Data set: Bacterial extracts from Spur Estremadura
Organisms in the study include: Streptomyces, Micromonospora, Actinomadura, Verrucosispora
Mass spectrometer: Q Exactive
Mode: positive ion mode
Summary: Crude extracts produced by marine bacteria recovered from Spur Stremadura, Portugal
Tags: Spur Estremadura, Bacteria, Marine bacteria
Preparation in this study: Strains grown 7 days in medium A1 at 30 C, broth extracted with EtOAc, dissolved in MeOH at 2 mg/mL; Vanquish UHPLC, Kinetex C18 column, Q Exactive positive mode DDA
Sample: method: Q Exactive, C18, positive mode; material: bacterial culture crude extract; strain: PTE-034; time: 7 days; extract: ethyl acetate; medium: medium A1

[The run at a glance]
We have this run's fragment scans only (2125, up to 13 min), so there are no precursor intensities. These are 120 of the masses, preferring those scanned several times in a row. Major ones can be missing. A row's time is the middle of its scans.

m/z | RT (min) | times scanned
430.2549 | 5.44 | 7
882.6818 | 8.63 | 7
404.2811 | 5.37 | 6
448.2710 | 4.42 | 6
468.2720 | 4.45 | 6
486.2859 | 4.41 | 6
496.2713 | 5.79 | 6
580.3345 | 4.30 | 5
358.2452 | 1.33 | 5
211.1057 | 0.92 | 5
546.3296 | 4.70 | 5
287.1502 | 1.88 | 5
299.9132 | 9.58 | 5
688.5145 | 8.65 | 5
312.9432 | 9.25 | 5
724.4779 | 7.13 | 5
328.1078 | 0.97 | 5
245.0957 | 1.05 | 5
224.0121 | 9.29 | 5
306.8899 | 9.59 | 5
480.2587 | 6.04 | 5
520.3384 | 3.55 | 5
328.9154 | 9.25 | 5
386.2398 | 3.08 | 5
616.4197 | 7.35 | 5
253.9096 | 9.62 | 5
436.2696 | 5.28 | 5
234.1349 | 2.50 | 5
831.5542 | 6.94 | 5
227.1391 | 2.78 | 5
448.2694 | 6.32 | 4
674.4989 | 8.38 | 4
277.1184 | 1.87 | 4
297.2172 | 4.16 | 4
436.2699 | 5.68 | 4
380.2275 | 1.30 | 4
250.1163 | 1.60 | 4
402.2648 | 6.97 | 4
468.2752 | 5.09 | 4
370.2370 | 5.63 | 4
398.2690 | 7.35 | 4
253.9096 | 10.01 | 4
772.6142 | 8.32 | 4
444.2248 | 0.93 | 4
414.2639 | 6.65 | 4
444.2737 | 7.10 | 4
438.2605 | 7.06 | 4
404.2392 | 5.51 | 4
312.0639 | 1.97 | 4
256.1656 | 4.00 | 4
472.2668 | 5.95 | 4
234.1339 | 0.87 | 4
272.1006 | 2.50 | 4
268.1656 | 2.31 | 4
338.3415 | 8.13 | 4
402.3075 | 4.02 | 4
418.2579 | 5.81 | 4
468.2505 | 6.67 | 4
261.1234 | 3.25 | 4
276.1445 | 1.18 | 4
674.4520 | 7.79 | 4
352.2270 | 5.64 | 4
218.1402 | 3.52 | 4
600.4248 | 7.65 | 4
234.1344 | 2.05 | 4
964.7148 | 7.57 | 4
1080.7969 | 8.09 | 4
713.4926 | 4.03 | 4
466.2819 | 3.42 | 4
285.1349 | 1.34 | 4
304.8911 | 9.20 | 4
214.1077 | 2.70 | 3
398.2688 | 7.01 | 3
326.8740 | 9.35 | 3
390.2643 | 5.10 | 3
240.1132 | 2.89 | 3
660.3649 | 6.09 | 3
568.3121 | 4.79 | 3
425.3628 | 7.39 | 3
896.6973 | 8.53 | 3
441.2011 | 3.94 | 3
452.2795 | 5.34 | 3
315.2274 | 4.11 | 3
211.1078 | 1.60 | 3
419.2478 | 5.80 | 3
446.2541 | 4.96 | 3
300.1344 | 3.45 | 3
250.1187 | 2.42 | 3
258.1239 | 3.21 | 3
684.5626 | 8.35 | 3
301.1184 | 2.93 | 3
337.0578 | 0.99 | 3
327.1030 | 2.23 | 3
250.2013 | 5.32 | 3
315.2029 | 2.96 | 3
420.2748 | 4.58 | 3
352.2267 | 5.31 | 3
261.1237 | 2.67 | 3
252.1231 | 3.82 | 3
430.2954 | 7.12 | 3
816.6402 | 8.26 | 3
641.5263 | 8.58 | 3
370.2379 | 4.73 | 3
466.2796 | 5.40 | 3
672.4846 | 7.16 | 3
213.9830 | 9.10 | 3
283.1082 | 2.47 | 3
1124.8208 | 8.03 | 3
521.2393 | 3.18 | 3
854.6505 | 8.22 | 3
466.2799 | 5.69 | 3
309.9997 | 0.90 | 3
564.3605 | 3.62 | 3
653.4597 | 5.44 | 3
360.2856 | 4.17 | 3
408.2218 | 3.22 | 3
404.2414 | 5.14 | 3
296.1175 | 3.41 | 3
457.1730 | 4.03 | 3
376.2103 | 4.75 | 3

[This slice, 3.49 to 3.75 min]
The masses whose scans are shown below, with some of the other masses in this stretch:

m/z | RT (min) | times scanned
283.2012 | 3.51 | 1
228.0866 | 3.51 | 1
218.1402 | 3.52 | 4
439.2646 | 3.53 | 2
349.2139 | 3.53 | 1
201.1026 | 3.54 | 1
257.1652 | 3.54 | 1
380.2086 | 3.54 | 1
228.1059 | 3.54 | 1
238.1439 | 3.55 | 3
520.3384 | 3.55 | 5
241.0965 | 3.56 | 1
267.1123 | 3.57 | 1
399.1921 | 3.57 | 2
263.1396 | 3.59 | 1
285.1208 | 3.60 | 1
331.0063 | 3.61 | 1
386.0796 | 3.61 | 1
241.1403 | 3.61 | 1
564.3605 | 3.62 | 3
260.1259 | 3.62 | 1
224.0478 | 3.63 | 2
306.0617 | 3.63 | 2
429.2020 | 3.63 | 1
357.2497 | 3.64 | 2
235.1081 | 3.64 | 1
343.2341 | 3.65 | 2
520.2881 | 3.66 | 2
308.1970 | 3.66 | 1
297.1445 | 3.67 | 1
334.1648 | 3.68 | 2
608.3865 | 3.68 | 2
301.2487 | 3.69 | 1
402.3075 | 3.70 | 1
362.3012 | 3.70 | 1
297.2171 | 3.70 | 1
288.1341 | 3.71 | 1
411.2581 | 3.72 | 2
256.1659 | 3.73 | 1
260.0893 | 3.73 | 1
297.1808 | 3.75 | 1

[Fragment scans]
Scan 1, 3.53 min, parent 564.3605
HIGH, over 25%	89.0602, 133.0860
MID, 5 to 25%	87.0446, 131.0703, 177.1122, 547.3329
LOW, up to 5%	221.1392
C24H50O13, seen as [M+NH4]+. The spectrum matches dodecaethylene glycol, OCCOCCOCCOCCOCCOCCOCCOCCOCCOCCOCCOCCO (MSI level 2). Belongs to Organooxygen compounds.
Annotated peaks:
  547.3329: C24H51O13+ loss of NH3
  221.1392: C10H21O5+ (piece *CCOCCOCCOCCOCCO)
  177.1122: C8H17O4+ (piece *CCOCCOCCOCCO)
  133.0860: C6H13O3+ (piece *CCOCCOCCO)
  131.0703: C6H11O3+
  89.0602: C4H9O2+ (piece *CCOCCO)
  87.0446: C4H7O2+

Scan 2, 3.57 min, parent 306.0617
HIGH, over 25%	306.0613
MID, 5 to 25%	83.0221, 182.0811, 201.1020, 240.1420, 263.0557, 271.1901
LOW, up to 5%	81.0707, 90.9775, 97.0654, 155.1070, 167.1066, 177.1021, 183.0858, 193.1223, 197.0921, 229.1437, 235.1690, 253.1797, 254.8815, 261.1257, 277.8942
Precursor loses HNCO to 263.0557. Fragments with one fitting formula: 97.0654 C6H9O+, 81.0707 C6H9+.

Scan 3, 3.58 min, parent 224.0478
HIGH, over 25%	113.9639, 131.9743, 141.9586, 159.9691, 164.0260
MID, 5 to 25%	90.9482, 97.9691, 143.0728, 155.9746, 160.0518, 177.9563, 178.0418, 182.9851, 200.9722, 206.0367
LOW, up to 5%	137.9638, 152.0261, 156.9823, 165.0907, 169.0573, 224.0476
Likely iron adduct ion: FeC8H17O2Na+. Estimated probability 0.92.

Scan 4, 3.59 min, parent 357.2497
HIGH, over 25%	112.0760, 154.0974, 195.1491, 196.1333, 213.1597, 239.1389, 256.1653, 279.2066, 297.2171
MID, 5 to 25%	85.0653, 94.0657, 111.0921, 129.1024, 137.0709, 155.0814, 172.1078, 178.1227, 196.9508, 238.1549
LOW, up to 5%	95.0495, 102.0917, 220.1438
C17H33N4O4+; most likely C17H32N4O4 as [M+H]+. No structure assigned. Estimated probability 0.76.
Annotated peaks:
  297.2171: C16H29N2O3+ loss of CH4N2O
  279.2066: C16H27N2O2+ loss of CH6N2O2
  256.1653: C12H22N3O3+
  239.1389: C12H19N2O3+
  238.1549: C12H20N3O2+
  213.1597: C11H21N2O2+
  196.1333: C11H18NO2+
  195.1491: C11H19N2O+
  178.1227: C11H16NO+
  172.1078: C7H14N3O2+
  155.0814: C7H11N2O2+
  154.0974: C7H12N3O+
  137.0709: C7H9N2O+
  129.1024: C6H13N2O+
  112.0760: C6H10NO+
  111.0921: C6H11N2+
  102.0917: C5H12NO+
  95.0495: C6H7O+
  94.0657: C6H8N+
  85.0653: C5H9O+

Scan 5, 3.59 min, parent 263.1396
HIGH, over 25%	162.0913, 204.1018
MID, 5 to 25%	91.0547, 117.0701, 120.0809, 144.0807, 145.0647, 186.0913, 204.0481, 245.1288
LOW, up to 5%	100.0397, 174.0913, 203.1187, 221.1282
The ion is C14H19N2O3+. Estimated probability 0.99. Class: Carboxylic acids and derivatives.
Annotated peaks:
  245.1288: C14H17N2O2+ loss of H2O
  221.1282: C12H17N2O2+ loss of C2H2O
  204.1018: C12H14NO2+ loss of C2H5NO
  186.0913: C12H12NO+ loss of C2H7NO2
  174.0913: C11H12NO+ loss of C3H7NO2
  162.0913: C10H12NO+
  145.0647: C10H9O+
  144.0807: C10H10N+
  120.0809: C8H10N+
  117.0701: C9H9+
  100.0397: C4H6NO2+
  91.0547: C7H7+

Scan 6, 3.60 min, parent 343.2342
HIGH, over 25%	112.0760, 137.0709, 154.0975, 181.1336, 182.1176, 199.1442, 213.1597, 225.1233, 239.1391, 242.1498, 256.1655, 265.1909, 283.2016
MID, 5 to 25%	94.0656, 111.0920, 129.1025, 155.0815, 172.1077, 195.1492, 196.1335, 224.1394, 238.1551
C16H31N4O4+; most likely C16H30N4O4 as [M+H]+. No structure assigned. Estimated probability 0.80.
Annotated peaks:
  283.2016: C15H27N2O3+ loss of CH4N2O
  265.1909: C15H25N2O2+ loss of CH6N2O2
  256.1655: C12H22N3O3+ loss of C4H9NO
  242.1498: C11H20N3O3+
  239.1391: C12H19N2O3+
  238.1551: C12H20N3O2+
  225.1233: C11H17N2O3+
  224.1394: C11H18N3O2+
  213.1597: C11H21N2O2+
  199.1442: C10H19N2O2+
  196.1335: C11H18NO2+
  195.1492: C11H19N2O+
  182.1176: C10H16NO2+
  181.1336: C10H17N2O+
  172.1077: C7H14N3O2+
  155.0815: C7H11N2O2+
  154.0975: C7H12N3O+
  137.0709: C7H9N2O+
  129.1025: C6H13N2O+
  112.0760: C6H10NO+
  111.0920: C6H11N2+
  94.0656: C6H8N+

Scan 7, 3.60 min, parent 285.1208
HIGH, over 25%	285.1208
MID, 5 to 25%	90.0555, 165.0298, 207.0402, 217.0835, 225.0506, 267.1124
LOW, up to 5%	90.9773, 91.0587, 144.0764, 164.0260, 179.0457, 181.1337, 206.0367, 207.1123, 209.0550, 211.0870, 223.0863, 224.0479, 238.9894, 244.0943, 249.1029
Best ion formula, uncertain: C14H18N2NaO3+. Estimated probability 0.60.
Annotated peaks:
  285.1208: C14H18N2NaO3+ (precursor)
  267.1124: C14H16N2NaO2+ loss of H2O
  244.0943: C12H15NNaO3+ loss of C2H3N
  217.0835: C11H14NaO3+ loss of C3H4N2
  211.0870: C13H11N2O+
  207.1123: C11H15N2O2+ loss of C3H3NaO
  181.1337: C10H17N2O+
  179.0457: C8H7N2O3+
  165.0298: C7H5N2O3+
  90.0555: C3H8NO2+

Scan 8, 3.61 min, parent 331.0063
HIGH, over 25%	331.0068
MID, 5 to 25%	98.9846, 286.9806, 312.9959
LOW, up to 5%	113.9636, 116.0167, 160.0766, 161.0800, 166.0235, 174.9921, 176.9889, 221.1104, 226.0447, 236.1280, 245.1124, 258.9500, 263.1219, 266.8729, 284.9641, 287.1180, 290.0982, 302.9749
Precursor loses H2O to 312.9959, C2H6O to 284.9641.

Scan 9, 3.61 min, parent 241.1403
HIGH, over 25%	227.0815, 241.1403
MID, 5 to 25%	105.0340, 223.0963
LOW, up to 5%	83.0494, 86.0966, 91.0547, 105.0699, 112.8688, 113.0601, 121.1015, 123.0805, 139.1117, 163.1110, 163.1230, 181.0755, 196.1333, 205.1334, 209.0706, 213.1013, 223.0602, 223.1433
Best ion formula, uncertain: C11H22NaO4+. This ion alone may not settle the call.

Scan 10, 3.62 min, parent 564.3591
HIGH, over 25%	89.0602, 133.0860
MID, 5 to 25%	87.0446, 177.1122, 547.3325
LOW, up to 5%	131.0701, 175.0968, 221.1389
dodecaethylene glycol, C24H50O13, [M+NH4]+, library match (level 2). SMILES C(COCCOCCOCCOCCOCCOCCOCCO)OCCOCCOCCOCCO. Class: Organooxygen compounds.
Annotated peaks:
  547.3325: C24H51O13+ loss of NH3
  221.1389: C10H21O5+ (piece *CCOCCOCCOCCOCCO)
  177.1122: C8H17O4+ (piece *CCOCCOCCOCCO)
  175.0968: C8H15O4+
  133.0860: C6H13O3+ (piece *CCOCCOCCO)
  131.0701: C6H11O3+
  89.0602: C4H9O2+ (piece *CCOCCO)
  87.0446: C4H7O2+

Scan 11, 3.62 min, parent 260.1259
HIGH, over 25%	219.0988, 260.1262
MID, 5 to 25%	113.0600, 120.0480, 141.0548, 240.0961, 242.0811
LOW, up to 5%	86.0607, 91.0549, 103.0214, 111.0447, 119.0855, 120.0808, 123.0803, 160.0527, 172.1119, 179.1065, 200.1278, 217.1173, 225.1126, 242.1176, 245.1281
Best ion formula, uncertain: C13H19NNaO3+. Estimated probability 0.58.
Annotated peaks:
  260.1262: C13H19NNaO3+ (precursor)
  219.0988: C11H16NaO3+ loss of C2H3N
  200.1278: C10H18NO3+ loss of C3HNa
  141.0548: C7H9O3+
  123.0803: C8H11O+
  120.0808: C8H10N+
  113.0600: C6H9O2+
  91.0549: C7H7+
  86.0607: C4H8NO+

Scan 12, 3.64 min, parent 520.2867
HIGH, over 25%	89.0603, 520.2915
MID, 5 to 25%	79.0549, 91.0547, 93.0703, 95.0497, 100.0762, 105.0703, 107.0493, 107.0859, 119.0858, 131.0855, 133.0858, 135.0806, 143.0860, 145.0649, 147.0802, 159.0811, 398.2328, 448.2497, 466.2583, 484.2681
Precursor loses 2 H2O to 484.2681. Fragments with one fitting formula: 143.0860 C11H11+, 131.0855 C10H11+, 119.0858 C9H11+, 107.0859 C8H11+, 105.0703 C8H9+, 100.0762 C5H10NO+, 95.0497 C6H7O+, 93.0703 C7H9+, 91.0547 C7H7+, 89.0603 C4H9O2+, 79.0549 C6H7+. Possible markers: 91.0547 (benzyl or tropylium), 89.0603 (polyethylene glycol unit). Formula candidates: C23H42N3O10+, score 0.37.

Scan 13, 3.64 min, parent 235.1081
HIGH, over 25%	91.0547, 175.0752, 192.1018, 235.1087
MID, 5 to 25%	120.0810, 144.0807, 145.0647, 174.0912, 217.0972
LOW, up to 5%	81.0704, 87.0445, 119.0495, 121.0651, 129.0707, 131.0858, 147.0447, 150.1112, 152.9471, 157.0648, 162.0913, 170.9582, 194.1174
C12H15N2O3+; most likely C12H14N2O3 as [M+H]+. No structure assigned. Estimated probability 0.92.
Annotated peaks:
  235.1087: C12H15N2O3+ (precursor)
  217.0972: C12H13N2O2+ loss of H2O
  192.1018: C11H14NO2+ loss of HNCO
  175.0752: C11H11O2+ loss of CH4N2O
  174.0912: C11H12NO+ loss of CH3NO2
  145.0647: C10H9O+ loss of C2H6N2O2
  144.0807: C10H10N+ loss of C2H5NO3
  121.0651: C8H9O+
  120.0810: C8H10N+
  91.0547: C7H7+
  87.0445: C4H7O2+

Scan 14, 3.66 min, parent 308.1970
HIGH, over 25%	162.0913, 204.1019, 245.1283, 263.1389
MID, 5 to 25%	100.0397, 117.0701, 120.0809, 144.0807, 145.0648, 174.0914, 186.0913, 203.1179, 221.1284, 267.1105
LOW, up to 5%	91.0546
Best ion formula, uncertain: C16H26N3O3+. This ion alone may not settle the call. Estimated probability 0.67.
Annotated peaks:
  263.1389: C14H19N2O3+ loss of C2H7N
  245.1283: C14H17N2O2+
  221.1284: C12H17N2O2+ loss of C4H9NO
  204.1019: C12H14NO2+
  203.1179: C12H15N2O+
  174.0914: C11H12NO+
  162.0913: C10H12NO+
  145.0648: C10H9O+
  144.0807: C10H10N+
  120.0809: C8H10N+
  117.0701: C9H9+
  100.0397: C4H6NO2+

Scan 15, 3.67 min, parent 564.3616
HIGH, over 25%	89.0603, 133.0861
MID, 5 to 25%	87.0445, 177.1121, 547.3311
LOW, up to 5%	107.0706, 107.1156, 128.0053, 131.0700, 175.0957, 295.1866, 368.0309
C24H50O13, seen as [M+NH4]+. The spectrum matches dodecaethylene glycol, O(CCO)CCOCCOCCOCCOCCOCCOCCOCCOCCOCCOCCO (MSI level 2). Compound class: Organic oxygen compounds > Organooxygen compounds.
Annotated peaks:
  547.3311: C24H51O13+ loss of NH3
  177.1121: C8H17O4+ (piece *CCOCCOCCOCCO)
  175.0957: C8H15O4+
  133.0861: C6H13O3+ (piece *CCOCCOCCO)
  131.0700: C6H11O3+
  89.0603: C4H9O2+ (piece *CCOCCO)
  87.0445: C4H7O2+

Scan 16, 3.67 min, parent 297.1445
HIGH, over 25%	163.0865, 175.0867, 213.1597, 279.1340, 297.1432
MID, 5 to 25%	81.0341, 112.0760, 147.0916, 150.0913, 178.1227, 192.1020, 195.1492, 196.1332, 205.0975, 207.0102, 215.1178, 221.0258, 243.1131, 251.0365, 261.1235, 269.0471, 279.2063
Best ion formula, uncertain: C14H21N2O5+. Estimated probability 0.60.
Annotated peaks:
  297.1432: C14H21N2O5+ (precursor)
  279.1340: C14H19N2O4+ loss of H2O
  261.1235: C14H17N2O3+ loss of 2 H2O
  243.1131: C14H15N2O2+ loss of 3 H2O
  215.1178: C13H15N2O+
  213.1597: C11H21N2O2+ loss of C3O3
  205.0975: C11H13N2O2+ loss of C3H8O3
  196.1332: C11H18NO2+
  195.1492: C11H19N2O+
  192.1020: C11H14NO2+
  178.1227: C11H16NO+
  175.0867: C10H11N2O+
  163.0865: C9H11N2O+
  150.0913: C9H12NO+
  147.0916: C9H11N2+
  112.0760: C6H10NO+
  81.0341: C5H5O+

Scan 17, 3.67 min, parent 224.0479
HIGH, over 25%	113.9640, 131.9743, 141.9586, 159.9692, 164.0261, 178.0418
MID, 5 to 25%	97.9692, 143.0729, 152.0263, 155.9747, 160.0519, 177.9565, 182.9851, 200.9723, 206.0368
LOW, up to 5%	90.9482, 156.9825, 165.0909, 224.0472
Likely iron adduct ion: FeC8H17O2Na+. Estimated probability 0.92.

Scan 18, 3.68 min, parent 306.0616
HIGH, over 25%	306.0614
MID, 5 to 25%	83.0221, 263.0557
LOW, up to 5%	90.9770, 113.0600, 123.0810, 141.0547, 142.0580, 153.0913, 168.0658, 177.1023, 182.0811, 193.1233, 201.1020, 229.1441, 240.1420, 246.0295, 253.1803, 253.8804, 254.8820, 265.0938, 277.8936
Precursor loses HNCO to 263.0557.

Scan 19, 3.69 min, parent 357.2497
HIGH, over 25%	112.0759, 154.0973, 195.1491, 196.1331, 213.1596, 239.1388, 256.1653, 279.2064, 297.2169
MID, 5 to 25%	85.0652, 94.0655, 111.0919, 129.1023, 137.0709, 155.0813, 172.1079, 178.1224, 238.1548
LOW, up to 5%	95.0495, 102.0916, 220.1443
C17H33N4O4+; most likely C17H32N4O4 as [M+H]+. No structure assigned. Estimated probability 0.76.
Annotated peaks:
  297.2169: C16H29N2O3+ loss of CH4N2O
  279.2064: C16H27N2O2+ loss of CH6N2O2
  256.1653: C12H22N3O3+
  239.1388: C12H19N2O3+
  238.1548: C12H20N3O2+
  213.1596: C11H21N2O2+
  196.1331: C11H18NO2+
  195.1491: C11H19N2O+
  178.1224: C11H16NO+
  172.1079: C7H14N3O2+
  155.0813: C7H11N2O2+
  154.0973: C7H12N3O+
  137.0709: C7H9N2O+
  129.1023: C6H13N2O+
  112.0759: C6H10NO+
  111.0919: C6H11N2+
  102.0916: C5H12NO+
  95.0495: C6H7O+
  94.0655: C6H8N+
  85.0652: C5H9O+

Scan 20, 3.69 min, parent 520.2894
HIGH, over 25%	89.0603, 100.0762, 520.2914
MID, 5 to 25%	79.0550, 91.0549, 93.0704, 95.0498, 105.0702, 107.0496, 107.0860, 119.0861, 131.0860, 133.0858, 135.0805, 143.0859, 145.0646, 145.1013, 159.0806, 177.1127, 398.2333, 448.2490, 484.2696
Precursor loses 2 H2O to 484.2696. Fragments with one fitting formula: 145.1013 C11H13+, 143.0859 C11H11+, 131.0860 C10H11+, 119.0861 C9H11+, 107.0860 C8H11+, 107.0496 C7H7O+, 105.0702 C8H9+, 100.0762 C5H10NO+, 95.0498 C6H7O+, 93.0704 C7H9+, 91.0549 C7H7+, 89.0603 C4H9O2+, 79.0550 C6H7+. Possible markers: 91.0549 (benzyl or tropylium), 89.0603 (polyethylene glycol unit). Formula candidates: C28H42NO8+, score 0.28.

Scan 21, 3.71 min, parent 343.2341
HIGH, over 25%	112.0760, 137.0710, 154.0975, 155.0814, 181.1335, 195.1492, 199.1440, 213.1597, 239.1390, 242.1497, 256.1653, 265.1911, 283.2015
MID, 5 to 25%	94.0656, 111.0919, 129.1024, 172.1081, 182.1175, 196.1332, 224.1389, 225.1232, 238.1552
C16H31N4O4+; most likely C16H30N4O4 as [M+H]+. No structure assigned. Estimated probability 0.80.
Annotated peaks:
  283.2015: C15H27N2O3+ loss of CH4N2O
  265.1911: C15H25N2O2+ loss of CH6N2O2
  256.1653: C12H22N3O3+ loss of C4H9NO
  242.1497: C11H20N3O3+
  239.1390: C12H19N2O3+
  238.1552: C12H20N3O2+
  225.1232: C11H17N2O3+
  224.1389: C11H18N3O2+
  213.1597: C11H21N2O2+
  199.1440: C10H19N2O2+
  196.1332: C11H18NO2+
  195.1492: C11H19N2O+
  182.1175: C10H16NO2+
  181.1335: C10H17N2O+
  172.1081: C7H14N3O2+
  155.0814: C7H11N2O2+
  154.0975: C7H12N3O+
  137.0710: C7H9N2O+
  129.1024: C6H13N2O+
  112.0760: C6H10NO+
  111.0919: C6H11N2+
  94.0656: C6H8N+

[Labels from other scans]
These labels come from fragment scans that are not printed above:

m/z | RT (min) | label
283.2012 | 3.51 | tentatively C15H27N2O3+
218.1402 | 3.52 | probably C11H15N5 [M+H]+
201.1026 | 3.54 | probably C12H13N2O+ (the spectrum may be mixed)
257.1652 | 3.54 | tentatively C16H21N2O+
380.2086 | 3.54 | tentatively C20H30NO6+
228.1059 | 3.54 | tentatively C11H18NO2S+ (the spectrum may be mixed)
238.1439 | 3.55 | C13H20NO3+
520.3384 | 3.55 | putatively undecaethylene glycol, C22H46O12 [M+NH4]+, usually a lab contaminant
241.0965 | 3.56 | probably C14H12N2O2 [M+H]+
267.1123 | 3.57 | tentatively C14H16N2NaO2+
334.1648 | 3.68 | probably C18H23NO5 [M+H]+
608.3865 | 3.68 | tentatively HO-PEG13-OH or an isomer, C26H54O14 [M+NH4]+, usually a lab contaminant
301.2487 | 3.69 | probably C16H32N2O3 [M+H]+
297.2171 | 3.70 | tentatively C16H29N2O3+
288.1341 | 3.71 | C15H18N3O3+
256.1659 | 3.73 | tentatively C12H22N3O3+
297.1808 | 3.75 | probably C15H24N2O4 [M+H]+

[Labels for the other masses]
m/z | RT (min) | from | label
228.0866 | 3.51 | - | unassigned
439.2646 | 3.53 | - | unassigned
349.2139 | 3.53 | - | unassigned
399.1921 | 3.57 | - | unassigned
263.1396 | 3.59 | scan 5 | C14H19N2O3+
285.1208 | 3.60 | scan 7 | tentatively C14H18N2NaO3+
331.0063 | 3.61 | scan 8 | unassigned
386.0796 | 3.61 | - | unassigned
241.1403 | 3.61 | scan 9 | tentatively C11H22NaO4+
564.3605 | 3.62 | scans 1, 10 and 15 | putatively dodecaethylene glycol, C24H50O13 [M+NH4]+, usually a lab contaminant
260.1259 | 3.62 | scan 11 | tentatively C13H19NNaO3+
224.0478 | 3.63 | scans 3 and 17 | probably an iron adduct ion
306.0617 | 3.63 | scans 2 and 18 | unassigned
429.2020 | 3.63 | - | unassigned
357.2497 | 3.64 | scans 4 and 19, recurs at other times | probably C17H32N4O4 [M+H]+ (perhaps background, or a peak's tail)
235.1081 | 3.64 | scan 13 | probably C12H14N2O3 [M+H]+
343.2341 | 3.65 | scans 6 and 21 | probably C16H30N4O4 [M+H]+
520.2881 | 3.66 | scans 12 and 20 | unassigned
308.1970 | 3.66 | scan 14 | tentatively C16H26N3O3+
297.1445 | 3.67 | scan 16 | tentatively C14H21N2O5+
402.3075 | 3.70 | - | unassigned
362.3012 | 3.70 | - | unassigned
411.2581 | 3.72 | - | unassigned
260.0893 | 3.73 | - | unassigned